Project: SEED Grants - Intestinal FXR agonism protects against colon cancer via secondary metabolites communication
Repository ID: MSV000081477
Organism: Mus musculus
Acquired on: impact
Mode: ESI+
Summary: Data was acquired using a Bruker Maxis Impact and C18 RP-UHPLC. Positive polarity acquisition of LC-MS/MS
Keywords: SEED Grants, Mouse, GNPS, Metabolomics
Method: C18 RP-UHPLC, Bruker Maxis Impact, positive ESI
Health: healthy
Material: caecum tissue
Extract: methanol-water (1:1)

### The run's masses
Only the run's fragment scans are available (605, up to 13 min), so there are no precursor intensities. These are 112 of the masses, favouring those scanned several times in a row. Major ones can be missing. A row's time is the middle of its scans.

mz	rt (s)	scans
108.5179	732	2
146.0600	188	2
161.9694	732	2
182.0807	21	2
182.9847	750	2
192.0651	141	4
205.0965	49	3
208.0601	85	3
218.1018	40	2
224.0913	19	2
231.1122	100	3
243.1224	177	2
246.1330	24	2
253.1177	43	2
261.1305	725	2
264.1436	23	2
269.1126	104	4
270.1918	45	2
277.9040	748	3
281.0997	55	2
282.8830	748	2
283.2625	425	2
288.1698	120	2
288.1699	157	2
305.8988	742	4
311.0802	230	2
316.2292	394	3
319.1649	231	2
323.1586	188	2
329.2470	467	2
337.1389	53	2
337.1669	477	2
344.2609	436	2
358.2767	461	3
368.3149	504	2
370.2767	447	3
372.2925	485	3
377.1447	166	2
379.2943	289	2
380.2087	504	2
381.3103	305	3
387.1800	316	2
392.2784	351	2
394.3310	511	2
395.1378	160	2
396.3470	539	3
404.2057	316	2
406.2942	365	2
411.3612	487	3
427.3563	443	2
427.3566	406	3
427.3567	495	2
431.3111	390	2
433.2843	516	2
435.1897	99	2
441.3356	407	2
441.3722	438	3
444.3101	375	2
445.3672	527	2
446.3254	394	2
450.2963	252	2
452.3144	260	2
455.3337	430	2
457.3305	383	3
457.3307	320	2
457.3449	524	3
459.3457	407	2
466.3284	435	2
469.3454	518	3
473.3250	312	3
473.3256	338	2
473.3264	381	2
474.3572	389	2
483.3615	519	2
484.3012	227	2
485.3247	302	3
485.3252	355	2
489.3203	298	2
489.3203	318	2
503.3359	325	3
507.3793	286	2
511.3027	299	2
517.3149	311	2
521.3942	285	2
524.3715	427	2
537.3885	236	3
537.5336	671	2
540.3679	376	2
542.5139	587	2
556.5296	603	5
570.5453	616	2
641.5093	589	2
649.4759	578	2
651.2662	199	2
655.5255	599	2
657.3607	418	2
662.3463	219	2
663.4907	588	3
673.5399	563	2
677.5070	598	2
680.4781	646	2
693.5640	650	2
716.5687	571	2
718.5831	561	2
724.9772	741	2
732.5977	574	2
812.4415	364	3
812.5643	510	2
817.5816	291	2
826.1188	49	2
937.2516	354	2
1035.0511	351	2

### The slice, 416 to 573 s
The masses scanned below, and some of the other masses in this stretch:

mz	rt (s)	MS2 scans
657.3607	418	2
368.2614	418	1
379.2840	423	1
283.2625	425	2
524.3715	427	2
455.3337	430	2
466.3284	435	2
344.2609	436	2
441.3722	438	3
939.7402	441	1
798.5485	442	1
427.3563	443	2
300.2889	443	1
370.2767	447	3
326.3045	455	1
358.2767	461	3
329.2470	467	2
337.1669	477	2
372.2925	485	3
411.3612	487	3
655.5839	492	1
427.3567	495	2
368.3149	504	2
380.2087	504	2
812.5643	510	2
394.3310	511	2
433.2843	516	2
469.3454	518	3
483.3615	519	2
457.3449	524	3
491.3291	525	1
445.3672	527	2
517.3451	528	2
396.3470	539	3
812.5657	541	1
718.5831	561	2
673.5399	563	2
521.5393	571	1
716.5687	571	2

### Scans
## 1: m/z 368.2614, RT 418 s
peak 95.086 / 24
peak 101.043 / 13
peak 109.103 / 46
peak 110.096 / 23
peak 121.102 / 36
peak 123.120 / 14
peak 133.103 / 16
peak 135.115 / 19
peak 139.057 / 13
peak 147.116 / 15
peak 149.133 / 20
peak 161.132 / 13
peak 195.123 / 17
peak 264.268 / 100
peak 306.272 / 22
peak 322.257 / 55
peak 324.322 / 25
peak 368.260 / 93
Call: Ion formula probably C21H38NO2S+.
Peaks: 368.260 precursor; 322.257 C20H36NS+; 264.268 C18H34N+; 161.132 C12H17+; 149.133 C11H17+; 147.116 C11H15+; 139.057 C8H11S+; 110.096 C7H12N+

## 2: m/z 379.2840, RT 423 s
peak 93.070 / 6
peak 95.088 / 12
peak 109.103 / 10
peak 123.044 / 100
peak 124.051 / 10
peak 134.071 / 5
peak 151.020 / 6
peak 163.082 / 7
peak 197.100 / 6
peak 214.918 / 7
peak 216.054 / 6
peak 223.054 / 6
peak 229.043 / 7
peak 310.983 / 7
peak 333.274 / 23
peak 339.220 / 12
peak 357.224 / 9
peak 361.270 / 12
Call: Ion formula C23H39O4+; adduct and structure open.
Peaks: 124.051 C7H8O2+•; 123.044 C7H7O2+; 93.070 C7H9+

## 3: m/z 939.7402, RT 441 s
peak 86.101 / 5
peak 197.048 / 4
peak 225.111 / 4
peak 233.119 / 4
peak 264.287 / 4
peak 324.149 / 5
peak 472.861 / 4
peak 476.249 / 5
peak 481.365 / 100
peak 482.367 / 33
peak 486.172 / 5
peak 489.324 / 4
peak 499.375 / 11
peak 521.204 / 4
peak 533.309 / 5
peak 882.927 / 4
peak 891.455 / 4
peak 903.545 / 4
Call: Ion formula probably C60H100NaO6+.
Peaks: 499.375 C30H52NaO4+; 225.111 C12H17O4+

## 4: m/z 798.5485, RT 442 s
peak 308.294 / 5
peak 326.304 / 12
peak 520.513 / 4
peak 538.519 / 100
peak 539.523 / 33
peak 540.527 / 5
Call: Ion C40H81NO12P+, likely [M+H]+ of C40H80NO12P; structure open. Class: Sphingolipids.
Peaks: 538.519 C34H68NO3+; 326.304 C20H40NO2+; 308.294 C20H38NO+

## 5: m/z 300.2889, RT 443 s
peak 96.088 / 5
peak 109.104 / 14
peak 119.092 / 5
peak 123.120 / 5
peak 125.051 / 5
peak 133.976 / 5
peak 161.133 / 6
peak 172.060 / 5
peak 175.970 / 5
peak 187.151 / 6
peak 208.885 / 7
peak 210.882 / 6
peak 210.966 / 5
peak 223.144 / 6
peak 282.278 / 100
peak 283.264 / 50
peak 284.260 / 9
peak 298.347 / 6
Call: Ion formula C18H38NO2+; adduct and structure open.
Peaks: 282.278 C18H36NO+
Ranked candidates for C18H37NO2 [M+H]+: 0.14 Palmitoylethanolamide, CCCCCCCCCCCCCCCC(=O)NCCO; 0.86 other

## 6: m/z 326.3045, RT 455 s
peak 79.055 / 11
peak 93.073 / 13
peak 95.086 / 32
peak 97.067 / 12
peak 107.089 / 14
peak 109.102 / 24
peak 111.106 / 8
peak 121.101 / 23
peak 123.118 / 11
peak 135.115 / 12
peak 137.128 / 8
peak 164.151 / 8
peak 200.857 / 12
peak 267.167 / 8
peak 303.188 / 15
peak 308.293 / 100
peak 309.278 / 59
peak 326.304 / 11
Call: Ion formula C20H40NO2+; adduct and structure open.
Peaks: 326.304 precursor; 309.278 C20H37O2+; 308.293 C20H38NO+; 121.101 C9H13+; 109.102 C8H13+; 95.086 C7H11+; 79.055 C6H7+

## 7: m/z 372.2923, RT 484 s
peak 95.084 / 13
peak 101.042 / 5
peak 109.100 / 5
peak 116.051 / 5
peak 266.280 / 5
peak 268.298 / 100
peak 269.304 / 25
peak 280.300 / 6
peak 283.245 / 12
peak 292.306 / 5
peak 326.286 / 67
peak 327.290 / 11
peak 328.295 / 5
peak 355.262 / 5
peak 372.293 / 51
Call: Ion C21H42NO2S+, likely [M+H]+ of C21H41NO2S; structure open. Class: Carboxylic acids and derivatives.
Peaks: 372.293 precursor; 326.286 C20H40NS+; 283.245 C18H35S+; 280.300 C19H38N+; 268.298 C18H38N+; 109.100 C8H13+; 101.042 C5H9S+
Ranked candidates for C21H41NO2S [M+H]+: 0.22 CCCCCCCCCCCCCCCCCC1NC(C(=O)O)CS1 (in silico); 0.78 other

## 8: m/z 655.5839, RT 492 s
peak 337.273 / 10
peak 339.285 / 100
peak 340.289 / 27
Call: Ion formula C38H80NaO6+; adduct and structure open.
Peaks: 339.285 C19H40NaO3+

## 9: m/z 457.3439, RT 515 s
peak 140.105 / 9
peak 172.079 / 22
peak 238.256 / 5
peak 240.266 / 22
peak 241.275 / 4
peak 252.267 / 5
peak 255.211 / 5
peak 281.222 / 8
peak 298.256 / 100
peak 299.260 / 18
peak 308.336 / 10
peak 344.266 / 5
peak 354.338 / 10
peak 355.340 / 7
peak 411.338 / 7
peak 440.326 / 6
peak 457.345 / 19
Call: Ion C25H49N2O3S+, likely [M+H]+ of C25H48N2O3S; structure open. Class: Carboxylic acids and derivatives.
Peaks: 457.345 precursor; 411.338 C24H47N2OS+; 355.340 C23H47S+; 354.338 C22H44NO2+; 298.256 C18H36NS+; 281.222 C16H29N2O2+; 252.267 C17H34N+; 172.079 C8H14NOS+

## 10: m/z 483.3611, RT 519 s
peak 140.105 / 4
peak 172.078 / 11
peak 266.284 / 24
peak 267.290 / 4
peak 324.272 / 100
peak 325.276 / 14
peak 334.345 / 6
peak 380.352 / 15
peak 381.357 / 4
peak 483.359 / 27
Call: Ion C27H51N2O3S+, likely [M+H]+ of C27H50N2O3S; structure open. Class: Carboxylic acids and derivatives.
Peaks: 483.359 precursor; 380.352 C24H46NO2+; 334.345 C23H44N+; 324.272 C20H38NS+; 266.284 C18H36N+; 172.078 C8H14NOS+

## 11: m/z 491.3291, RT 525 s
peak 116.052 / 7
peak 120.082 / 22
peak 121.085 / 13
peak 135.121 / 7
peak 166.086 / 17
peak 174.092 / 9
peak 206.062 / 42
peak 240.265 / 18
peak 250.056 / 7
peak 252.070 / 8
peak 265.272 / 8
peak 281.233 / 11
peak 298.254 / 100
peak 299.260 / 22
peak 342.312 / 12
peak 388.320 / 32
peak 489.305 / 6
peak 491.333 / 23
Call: Ion C28H47N2O3S+, likely [M+H]+ of C28H46N2O3S; structure open.

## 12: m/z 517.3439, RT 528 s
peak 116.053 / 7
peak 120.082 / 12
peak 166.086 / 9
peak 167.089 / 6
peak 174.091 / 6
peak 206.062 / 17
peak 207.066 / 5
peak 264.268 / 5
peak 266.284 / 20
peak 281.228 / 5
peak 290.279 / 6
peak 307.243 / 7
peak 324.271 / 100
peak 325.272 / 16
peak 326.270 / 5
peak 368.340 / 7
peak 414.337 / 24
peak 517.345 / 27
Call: Ion C30H49N2O3S+, likely [M+H]+ of C30H48N2O3S; structure open. Class: Carboxylic acids and derivatives.
Peaks: 517.345 precursor; 414.337 C27H44NO2+; 326.270 C19H36NO3+; 324.271 C20H38NS+; 307.243 C23H31+; 281.228 C18H33S+; 266.284 C18H36N+; 264.268 C18H34N+; 206.062 C11H12NOS+; 174.091 C11H12NO+; 167.089 C10H15S+; 166.086 C9H12NO2+; 116.053 C5H10NS+
Ranked candidates for C30H48N2O3S [M+H]+: 0.16 CCCCCC=CCC=CCCCCCCCCNC(CS)C(=O)NC(Cc1ccccc1)C(=O)O (in silico); 0.05 O=C(O)C(Cc1ccccc1)NC(=O)C1CSC2(CCCCCCCCCCCCCCCCC2)N1 (in silico); 0.79 other

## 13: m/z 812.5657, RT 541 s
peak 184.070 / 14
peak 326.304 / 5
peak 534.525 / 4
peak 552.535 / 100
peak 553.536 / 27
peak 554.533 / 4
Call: Ion C41H83NO12P+, likely [M+H]+ of C41H82NO12P; structure open.
Peaks: 552.535 C35H70NO3+; 534.525 C35H68NO2+; 326.304 C20H40NO2+

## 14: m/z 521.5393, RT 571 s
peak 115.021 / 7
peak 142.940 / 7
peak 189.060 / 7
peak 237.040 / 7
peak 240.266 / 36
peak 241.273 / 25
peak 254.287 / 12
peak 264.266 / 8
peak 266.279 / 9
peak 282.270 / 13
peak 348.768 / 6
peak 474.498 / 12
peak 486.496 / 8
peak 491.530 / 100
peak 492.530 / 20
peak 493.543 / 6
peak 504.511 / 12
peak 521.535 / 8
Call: Ion formula probably C34H69N2O+.

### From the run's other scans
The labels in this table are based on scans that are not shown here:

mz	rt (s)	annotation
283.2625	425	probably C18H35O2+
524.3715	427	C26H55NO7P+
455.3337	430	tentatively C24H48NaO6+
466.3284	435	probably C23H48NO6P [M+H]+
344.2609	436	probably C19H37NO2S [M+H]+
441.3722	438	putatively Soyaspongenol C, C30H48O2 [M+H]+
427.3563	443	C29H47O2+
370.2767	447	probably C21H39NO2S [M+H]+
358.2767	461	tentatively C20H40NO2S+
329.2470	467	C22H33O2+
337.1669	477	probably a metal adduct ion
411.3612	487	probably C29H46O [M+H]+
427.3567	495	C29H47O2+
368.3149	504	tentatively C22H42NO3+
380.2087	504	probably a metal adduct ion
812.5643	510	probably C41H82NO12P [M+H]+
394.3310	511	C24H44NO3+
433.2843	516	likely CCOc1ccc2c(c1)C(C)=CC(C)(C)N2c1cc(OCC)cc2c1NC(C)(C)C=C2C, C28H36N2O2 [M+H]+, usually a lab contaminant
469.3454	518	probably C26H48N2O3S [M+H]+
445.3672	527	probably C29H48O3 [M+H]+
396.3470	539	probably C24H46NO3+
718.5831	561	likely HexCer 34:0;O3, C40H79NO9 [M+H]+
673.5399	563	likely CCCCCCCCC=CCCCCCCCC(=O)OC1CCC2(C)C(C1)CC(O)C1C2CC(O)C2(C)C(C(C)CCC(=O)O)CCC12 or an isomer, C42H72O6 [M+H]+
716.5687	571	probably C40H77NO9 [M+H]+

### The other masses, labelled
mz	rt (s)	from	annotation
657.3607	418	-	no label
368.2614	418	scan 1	tentatively C21H38NO2S+
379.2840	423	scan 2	C23H39O4+
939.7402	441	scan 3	tentatively C60H100NaO6+
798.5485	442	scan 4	probably C40H80NO12P [M+H]+
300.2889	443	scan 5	C18H38NO2+
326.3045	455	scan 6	C20H40NO2+
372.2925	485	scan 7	probably C21H41NO2S [M+H]+
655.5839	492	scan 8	C38H80NaO6+
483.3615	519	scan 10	probably C27H50N2O3S [M+H]+
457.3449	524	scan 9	probably C25H48N2O3S [M+H]+
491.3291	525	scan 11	probably C28H46N2O3S [M+H]+
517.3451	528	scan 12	probably C30H48N2O3S [M+H]+
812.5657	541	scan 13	probably C41H82NO12P [M+H]+
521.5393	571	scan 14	tentatively C34H69N2O+